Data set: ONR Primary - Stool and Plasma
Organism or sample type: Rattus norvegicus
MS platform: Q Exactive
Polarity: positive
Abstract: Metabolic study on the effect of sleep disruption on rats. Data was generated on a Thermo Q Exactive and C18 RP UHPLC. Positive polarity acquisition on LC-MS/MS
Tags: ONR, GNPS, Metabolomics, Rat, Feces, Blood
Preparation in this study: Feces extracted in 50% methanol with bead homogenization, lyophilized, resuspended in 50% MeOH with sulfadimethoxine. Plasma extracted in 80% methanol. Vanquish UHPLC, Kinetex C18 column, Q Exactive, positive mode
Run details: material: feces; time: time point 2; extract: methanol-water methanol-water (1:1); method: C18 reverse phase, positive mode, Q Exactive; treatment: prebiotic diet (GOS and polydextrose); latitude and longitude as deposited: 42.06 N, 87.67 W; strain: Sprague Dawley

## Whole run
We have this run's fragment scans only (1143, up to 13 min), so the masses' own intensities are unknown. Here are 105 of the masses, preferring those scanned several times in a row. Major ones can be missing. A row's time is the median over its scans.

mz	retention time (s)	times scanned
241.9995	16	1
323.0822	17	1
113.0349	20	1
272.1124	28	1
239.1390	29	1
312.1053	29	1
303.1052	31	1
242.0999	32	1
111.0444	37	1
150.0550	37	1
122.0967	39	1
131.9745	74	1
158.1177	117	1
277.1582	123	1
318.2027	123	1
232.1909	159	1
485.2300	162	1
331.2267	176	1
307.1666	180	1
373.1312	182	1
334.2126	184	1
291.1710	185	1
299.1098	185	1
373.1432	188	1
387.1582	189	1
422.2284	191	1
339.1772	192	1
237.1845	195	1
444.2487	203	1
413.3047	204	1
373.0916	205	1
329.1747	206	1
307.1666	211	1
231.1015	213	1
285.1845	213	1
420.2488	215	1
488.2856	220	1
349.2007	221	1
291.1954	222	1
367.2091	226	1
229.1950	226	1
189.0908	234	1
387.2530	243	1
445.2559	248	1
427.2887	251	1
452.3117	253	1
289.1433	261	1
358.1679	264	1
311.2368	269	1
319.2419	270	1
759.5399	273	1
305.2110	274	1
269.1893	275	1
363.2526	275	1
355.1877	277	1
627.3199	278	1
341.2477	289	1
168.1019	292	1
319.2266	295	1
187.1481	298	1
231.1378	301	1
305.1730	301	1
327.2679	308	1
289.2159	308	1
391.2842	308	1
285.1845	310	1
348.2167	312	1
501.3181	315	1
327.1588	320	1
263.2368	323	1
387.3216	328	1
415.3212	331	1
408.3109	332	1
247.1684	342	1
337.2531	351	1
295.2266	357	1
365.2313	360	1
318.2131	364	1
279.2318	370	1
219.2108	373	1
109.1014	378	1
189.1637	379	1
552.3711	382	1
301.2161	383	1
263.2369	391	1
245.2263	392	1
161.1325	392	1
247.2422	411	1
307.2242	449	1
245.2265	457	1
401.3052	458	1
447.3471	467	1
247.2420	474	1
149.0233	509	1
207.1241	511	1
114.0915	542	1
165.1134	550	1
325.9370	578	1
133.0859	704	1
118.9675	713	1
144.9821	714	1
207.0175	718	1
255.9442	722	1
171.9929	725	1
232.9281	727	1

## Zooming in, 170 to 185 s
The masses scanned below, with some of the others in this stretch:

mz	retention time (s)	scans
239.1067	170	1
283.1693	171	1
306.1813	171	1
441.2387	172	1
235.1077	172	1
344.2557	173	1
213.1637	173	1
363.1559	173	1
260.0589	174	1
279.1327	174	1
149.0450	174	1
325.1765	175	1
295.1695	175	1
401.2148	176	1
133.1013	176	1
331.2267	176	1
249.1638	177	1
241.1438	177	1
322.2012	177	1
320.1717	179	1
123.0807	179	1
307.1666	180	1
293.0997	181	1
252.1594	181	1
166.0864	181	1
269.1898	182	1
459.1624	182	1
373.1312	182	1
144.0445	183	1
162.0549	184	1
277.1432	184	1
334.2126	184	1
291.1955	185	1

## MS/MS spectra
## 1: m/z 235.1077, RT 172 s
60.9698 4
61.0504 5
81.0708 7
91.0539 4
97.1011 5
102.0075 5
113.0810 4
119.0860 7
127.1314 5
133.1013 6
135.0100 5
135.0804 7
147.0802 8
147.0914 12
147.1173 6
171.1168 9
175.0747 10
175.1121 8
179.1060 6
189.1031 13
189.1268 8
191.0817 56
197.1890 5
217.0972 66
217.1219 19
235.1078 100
Ion C12H15N2O3+, likely [M+H]+ of C12H14N2O3; structure open.
Structure candidates for C12H14N2O3 [M+H]+, most likely first:
4-(2-hydroxyethyl)-6,7-dimethyl-1H-quinoxaline-2,3-dione, Cc1cc2[nH]c(=O)c(=O)n(CCO)c2cc1C (29%)
not listed (71%)
Peak assignments:
235.1078 C12H15N2O3+ precursor
217.0972 C12H13N2O2+ loss of H2O
191.0817 C10H11N2O2+ loss of C2H4O
189.1031 C11H13N2O+ loss of CH2O2
179.1060 C11H15O2+ loss of CN2O
175.0747 C11H11O2+ loss of CH4N2O
147.1173 C11H15+ loss of CN2O3
147.0914 C9H11N2+ loss of C3H4O3
147.0802 C10H11O+ loss of C2H4N2O2
135.0804 C9H11O+ loss of C3H4N2O2
133.1013 C10H13+ loss of C2H2N2O3
119.0860 C9H11+ loss of C3H4N2O3
91.0539 C7H7+ loss of C5H8N2O3
81.0708 C6H9+ loss of C6H6N2O3

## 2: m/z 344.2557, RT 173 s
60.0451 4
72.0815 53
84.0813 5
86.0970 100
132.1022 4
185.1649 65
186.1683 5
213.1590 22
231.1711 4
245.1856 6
Ion C17H34N3O4+, likely [M+H]+ of C17H33N3O4; structure open. Class: Polypeptides.
Structure candidates for C17H33N3O4 [M+H]+, most likely first:
Val-Ile-Ile, CCC(C)C(NC(=O)C(NC(=O)C(N)C(C)C)C(C)CC)C(=O)O (6%)
Val-Ile-Leu, CCC(C)C(NC(=O)C(N)C(C)C)C(=O)NC(CC(C)C)C(=O)O (4%)
Val-Leu-Ile, CCC(C)C(NC(=O)C(CC(C)C)NC(=O)C(N)C(C)C)C(=O)O (3%)
not listed (87%)
Peak assignments:
245.1856 C12H25N2O3+ loss of C5H9NO
185.1649 C10H21N2O+ loss of C7H13NO3
132.1022 C6H14NO2+
86.0970 C5H12N+
84.0813 C5H10N+
72.0815 C4H10N+
60.0451 C2H6NO+

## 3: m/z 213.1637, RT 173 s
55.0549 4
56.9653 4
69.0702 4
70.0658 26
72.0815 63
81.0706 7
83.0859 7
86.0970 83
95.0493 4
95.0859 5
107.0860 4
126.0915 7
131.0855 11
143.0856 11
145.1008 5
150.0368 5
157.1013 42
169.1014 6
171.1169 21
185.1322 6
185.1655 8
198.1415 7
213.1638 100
Precursor loses C3H6 to 171.1169, C4H8 to 157.1013. Small ions: 171.1169 C13H15+, 169.1014 C13H13+, 157.1013 C12H13+, 143.0856 C11H11+, 131.0855 C10H11+, 107.0860 C8H11+, 95.0859 C7H11+, 83.0859 C6H11+, 69.0702 C5H9+.

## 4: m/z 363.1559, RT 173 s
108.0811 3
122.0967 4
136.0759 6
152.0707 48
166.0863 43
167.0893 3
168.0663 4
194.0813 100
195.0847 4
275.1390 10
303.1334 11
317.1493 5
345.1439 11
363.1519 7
Best ion formula, uncertain: C21H24NaO4+. Another ion of the same compound would help confirm this. Some main peaks are unassigned, so the spectrum may be mixed.

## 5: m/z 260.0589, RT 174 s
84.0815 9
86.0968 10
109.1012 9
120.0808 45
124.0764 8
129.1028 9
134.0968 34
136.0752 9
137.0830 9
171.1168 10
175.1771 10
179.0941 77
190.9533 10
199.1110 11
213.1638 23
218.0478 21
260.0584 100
Precursor loses C2H2O to 218.0478. Tentative formulas, best first: C10H14NO5S+, score 0.55. If right, neutral C10H13NO5S, [M+H]+. If C10H14NO5S+: assigned product ions: 218.0478 C8H12NO4S+, 136.0752 C8H10NO+, 134.0968 C9H12N+, 124.0764 C7H10NO+, 120.0808 C8H10N+, 109.1012 C8H13+, 84.0815 C5H10N+.

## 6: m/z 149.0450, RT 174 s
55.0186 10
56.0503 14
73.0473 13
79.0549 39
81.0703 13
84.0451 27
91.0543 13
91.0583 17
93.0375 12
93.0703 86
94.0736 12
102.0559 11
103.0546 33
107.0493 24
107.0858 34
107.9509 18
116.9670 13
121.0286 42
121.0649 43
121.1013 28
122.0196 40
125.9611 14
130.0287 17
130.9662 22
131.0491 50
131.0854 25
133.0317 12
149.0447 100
Unknown.

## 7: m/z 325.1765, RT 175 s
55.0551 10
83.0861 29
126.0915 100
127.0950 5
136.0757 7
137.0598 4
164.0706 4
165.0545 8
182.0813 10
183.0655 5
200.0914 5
Best ion formula, uncertain: C16H25N2O5+.
Peak assignments:
200.0914 C9H14NO4+ loss of C7H11NO
183.0655 C9H11O4+ loss of C7H14N2O
182.0813 C9H12NO3+ loss of C7H13NO2
165.0545 C9H9O3+ loss of C7H16N2O2
137.0598 C8H9O2+ loss of C8H16N2O3
136.0757 C8H10NO+ loss of C8H15NO4
126.0915 C7H12NO+ loss of C9H13NO4
83.0861 C6H11+
55.0551 C4H7+

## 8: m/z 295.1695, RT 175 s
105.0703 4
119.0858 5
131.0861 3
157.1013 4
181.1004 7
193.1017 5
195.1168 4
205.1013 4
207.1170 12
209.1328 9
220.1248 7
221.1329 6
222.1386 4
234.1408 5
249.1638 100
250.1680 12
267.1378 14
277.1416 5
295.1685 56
The ion is C20H23O2+.
Peak assignments:
295.1685 C20H23O2+ precursor
267.1378 C18H19O2+ loss of C2H4
249.1638 C19H21+ loss of CH2O2
221.1329 C17H17+ loss of C3H6O2
209.1328 C16H17+ loss of C4H6O2
207.1170 C16H15+ loss of C4H8O2
193.1017 C15H13+ loss of C5H10O2
119.0858 C9H11+ loss of C11H12O2

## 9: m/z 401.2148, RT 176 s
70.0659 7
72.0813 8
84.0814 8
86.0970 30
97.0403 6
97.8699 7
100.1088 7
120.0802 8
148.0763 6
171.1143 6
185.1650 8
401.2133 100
Small ions: 86.0970 C5H12N+, 72.0813 C4H10N+. Commonly read as 86.0970 (leucine or isoleucine immonium), though other structures fit.

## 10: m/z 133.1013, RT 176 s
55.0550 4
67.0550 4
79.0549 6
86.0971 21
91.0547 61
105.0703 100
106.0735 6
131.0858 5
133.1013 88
Precursor loses C2H4 to 105.0703, C3H6 to 91.0547. Small ions: 105.0703 C8H9+, 91.0547 C7H7+. Commonly read as 91.0547 (benzyl or tropylium), though other structures fit.

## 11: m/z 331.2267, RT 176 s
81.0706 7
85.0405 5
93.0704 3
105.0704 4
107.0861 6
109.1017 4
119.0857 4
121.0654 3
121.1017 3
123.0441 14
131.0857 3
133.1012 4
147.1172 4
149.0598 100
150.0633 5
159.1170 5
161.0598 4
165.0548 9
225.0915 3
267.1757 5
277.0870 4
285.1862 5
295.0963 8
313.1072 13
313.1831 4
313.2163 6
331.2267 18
The ion is C21H31O3+.
Peak assignments:
331.2267 C21H31O3+ precursor
313.2163 C21H29O2+ loss of H2O
285.1862 C19H25O2+ loss of C2H6O
267.1757 C19H23O+
165.0548 C9H9O3+ loss of C12H22
159.1170 C12H15+ loss of C9H16O3
149.0598 C9H9O2+ loss of C12H22O
133.1012 C10H13+ loss of C11H18O3
123.0441 C7H7O2+
119.0857 C9H11+
109.1017 C8H13+
107.0861 C8H11+
105.0704 C8H9+
81.0706 C6H9+

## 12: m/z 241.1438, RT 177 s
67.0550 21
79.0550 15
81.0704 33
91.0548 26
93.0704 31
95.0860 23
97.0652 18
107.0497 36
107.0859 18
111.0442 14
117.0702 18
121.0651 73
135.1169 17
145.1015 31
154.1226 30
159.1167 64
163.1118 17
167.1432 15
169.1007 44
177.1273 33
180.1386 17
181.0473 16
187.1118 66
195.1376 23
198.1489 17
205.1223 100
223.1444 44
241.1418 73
Precursor loses 2 H2O to 205.1223, CH2O2 to 195.1376, 3 H2O to 187.1118, CH2O2 + H2O to 177.1273. Small ions: 167.1432 C11H19O+, 163.1118 C11H15O+, 135.1169 C10H15+, 121.0651 C8H9O+, 111.0442 C6H7O2+, 107.0859 C8H11+, 107.0497 C7H7O+, 97.0652 C6H9O+, 95.0860 C7H11+, 93.0704 C7H9+, 91.0548 C7H7+, 81.0704 C6H9+. Commonly read as 91.0548 (benzyl or tropylium), though other structures fit.

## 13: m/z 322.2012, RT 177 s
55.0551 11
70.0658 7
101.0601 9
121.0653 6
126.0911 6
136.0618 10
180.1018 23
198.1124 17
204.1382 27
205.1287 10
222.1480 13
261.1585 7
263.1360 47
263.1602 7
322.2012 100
The ion is C18H28NO4+. A better scan would help confirm this.
Peak assignments:
322.2012 C18H28NO4+ precursor
204.1382 C13H18NO+ loss of C5H10O3
198.1124 C10H16NO3+ loss of C8H12O
180.1018 C10H14NO2+ loss of C8H14O2
126.0911 C7H12NO+ loss of C11H16O3
121.0653 C8H9O+
101.0601 C5H9O2+
70.0658 C4H8N+
55.0551 C4H7+

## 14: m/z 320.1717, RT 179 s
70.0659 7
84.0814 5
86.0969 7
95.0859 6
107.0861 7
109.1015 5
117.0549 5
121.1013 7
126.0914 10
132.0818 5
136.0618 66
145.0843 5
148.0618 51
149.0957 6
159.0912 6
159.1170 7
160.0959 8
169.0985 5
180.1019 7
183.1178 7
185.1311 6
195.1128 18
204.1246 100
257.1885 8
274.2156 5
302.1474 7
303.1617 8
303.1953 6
Ion C15H22N5O3+, likely [M+H]+ of C15H21N5O3; structure open.
Structure candidates for C15H21N5O3 [M+H]+, most likely first:
CC(C)=CCNc1ncnc2c1ncn2C1CC(O)C(CO)O1 (28%)
5  -Deoxy-deoxyzeatin riboside, CC(C)=CCNc1ncnc2c1ncn2C1OC(C)C(O)C1O (3%)
not listed (69%)
Peak assignments:
204.1246 C10H14N5+ loss of C5H8O3
195.1128 C10H15N2O2+ loss of C5H7N3O
180.1019 C10H14NO2+ loss of C5H8N4O
159.1170 C12H15+ loss of C3H7N5O3
159.0912 C10H11N2+ loss of C5H11N3O3
149.0957 C10H13O+ loss of C5H9N5O2
148.0618 C6H6N5+ loss of C9H16O3
136.0618 C5H6N5+ loss of C10H16O3
132.0818 C9H10N+ loss of C6H12N4O3
126.0914 C7H12NO+ loss of C8H10N4O2
121.1013 C9H13+ loss of C6H9N5O3
117.0549 C5H9O3+
109.1015 C8H13+
107.0861 C8H11+
95.0859 C7H11+
86.0969 C5H12N+
84.0814 C5H10N+
70.0659 C4H8N+

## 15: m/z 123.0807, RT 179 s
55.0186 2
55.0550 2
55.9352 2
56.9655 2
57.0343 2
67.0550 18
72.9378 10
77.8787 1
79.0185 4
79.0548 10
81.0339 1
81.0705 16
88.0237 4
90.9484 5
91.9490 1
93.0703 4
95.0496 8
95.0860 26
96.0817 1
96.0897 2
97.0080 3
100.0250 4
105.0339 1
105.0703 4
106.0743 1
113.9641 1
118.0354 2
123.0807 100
The ion is C8H11O+.
Peak assignments:
123.0807 C8H11O+ precursor
105.0703 C8H9+ loss of H2O
95.0860 C7H11+ loss of CO
95.0496 C6H7O+ loss of C2H4
93.0703 C7H9+ loss of CH2O
81.0705 C6H9+ loss of C2H2O
79.0548 C6H7+ loss of C2H4O
79.0185 C5H3O+ loss of C3H8
67.0550 C5H7+ loss of C3H4O
57.0343 C3H5O+ loss of C5H6
55.0550 C4H7+ loss of C4H4O
55.0186 C3H3O+ loss of C5H8

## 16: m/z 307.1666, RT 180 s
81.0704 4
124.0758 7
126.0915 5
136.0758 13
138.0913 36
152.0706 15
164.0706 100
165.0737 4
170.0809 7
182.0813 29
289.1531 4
The ion is C16H23N2O4+.
Peak assignments:
182.0813 C9H12NO3+ loss of C7H11NO
170.0809 C8H12NO3+ loss of C8H11NO
164.0706 C9H10NO2+ loss of C7H13NO2
152.0706 C8H10NO2+ loss of C8H13NO2
138.0913 C8H12NO+ loss of C8H11NO3
136.0758 C8H10NO+ loss of C8H13NO3
126.0915 C7H12NO+ loss of C9H11NO3
124.0758 C7H10NO+ loss of C9H13NO3

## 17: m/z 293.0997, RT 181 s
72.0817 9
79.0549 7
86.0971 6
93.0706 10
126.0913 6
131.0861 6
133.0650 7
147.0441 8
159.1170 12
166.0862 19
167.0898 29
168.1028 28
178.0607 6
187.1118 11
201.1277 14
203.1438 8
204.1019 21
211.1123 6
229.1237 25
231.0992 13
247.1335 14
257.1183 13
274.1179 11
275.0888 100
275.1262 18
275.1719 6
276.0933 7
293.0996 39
Ion C13H18NaO6+, likely [M+Na]+ of C13H18O6; structure open.

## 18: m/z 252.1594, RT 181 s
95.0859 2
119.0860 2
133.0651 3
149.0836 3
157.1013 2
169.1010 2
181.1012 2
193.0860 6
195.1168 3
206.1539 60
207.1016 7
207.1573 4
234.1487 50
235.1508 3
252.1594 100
Ion C14H22NO3+, likely [M+H]+ of C14H21NO3; structure open.
Structure candidates for C14H21NO3 [M+H]+, most likely first:
CC(C)CC(NCCc1ccc(O)cc1)C(=O)O (10%)
8-(5-hydroxy-6-methyl-2-pyridinyl)octanoic acid, Cc1nc(CCCCCCCC(=O)O)ccc1O (6%)
2-[(2-hydroxy-2-phenylethyl)amino]-4-methylpentanoic acid, CC(C)CC(NCC(O)c1ccccc1)C(=O)O (5%)
not listed (79%)
Peak assignments:
252.1594 C14H22NO3+ precursor
234.1487 C14H20NO2+ loss of H2O
207.1016 C12H15O3+ loss of C2H7N
206.1539 C13H20NO+ loss of CH2O2
193.0860 C11H13O3+ loss of C3H9N
133.0651 C9H9O+ loss of C5H13NO2

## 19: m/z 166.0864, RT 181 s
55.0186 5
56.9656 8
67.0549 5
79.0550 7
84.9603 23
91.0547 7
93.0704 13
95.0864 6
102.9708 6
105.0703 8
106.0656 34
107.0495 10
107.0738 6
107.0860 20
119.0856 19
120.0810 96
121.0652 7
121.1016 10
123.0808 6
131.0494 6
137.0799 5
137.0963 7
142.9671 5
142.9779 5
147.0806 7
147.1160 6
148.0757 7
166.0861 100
The ion is C9H12NO2+.
Peak assignments:
166.0861 C9H12NO2+ precursor
148.0757 C9H10NO+ loss of H2O
131.0494 C9H7O+ loss of H2O + NH3
123.0808 C8H11O+ loss of HNCO
121.0652 C8H9O+ loss of CH3NO
120.0810 C8H10N+ loss of CH2O2
107.0860 C8H11+ loss of CHNO2
107.0495 C7H7O+ loss of C2H5NO
106.0656 C7H8N+ loss of C2H4O2
105.0703 C8H9+ loss of CH3NO2
95.0864 C7H11+ loss of C2HNO2
93.0704 C7H9+ loss of C2H3NO2
91.0547 C7H7+ loss of C2H5NO2
79.0550 C6H7+ loss of C3H5NO2
67.0549 C5H7+ loss of C4H5NO2
55.0186 C3H3O+ loss of C6H9NO

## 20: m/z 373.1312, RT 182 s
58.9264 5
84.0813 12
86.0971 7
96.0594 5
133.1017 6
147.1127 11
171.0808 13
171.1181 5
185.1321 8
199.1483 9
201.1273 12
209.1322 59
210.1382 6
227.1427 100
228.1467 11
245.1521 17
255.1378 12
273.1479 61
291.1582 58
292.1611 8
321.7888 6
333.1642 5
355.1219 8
Small ions: 147.1127 C6H15N2O2+, 133.1017 C10H13+, 84.0813 C5H10N+.

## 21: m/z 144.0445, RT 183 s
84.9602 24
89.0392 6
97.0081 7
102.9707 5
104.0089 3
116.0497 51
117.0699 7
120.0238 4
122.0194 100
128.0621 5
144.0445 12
The ion is C9H6NO+. Some main peaks are unassigned, so the spectrum may be mixed.

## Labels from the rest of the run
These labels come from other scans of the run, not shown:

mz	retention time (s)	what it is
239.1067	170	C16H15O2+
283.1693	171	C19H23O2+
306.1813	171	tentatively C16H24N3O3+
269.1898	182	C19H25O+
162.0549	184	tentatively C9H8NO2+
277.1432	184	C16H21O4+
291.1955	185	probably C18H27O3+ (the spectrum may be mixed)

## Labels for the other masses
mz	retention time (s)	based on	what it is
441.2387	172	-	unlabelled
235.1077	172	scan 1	probably C12H14N2O3 [M+H]+
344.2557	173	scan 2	probably C17H33N3O4 [M+H]+
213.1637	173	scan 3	unlabelled
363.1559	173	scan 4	tentatively C21H24NaO4+ (the spectrum may be mixed)
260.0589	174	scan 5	unlabelled
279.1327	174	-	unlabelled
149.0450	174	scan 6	unlabelled
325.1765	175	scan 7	tentatively C16H25N2O5+
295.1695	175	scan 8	C20H23O2+
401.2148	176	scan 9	unlabelled
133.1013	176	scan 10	unlabelled
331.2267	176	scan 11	C21H31O3+
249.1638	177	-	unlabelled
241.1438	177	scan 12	unlabelled
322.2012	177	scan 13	probably C18H28NO4+
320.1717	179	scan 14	probably C15H21N5O3 [M+H]+
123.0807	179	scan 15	C8H11O+
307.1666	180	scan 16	C16H23N2O4+
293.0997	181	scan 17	probably C13H18O6 [M+Na]+
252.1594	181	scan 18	probably C14H21NO3 [M+H]+
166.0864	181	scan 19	C9H12NO2+
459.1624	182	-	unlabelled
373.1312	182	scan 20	unlabelled
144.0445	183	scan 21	probably C9H6NO+ (the spectrum may be mixed)
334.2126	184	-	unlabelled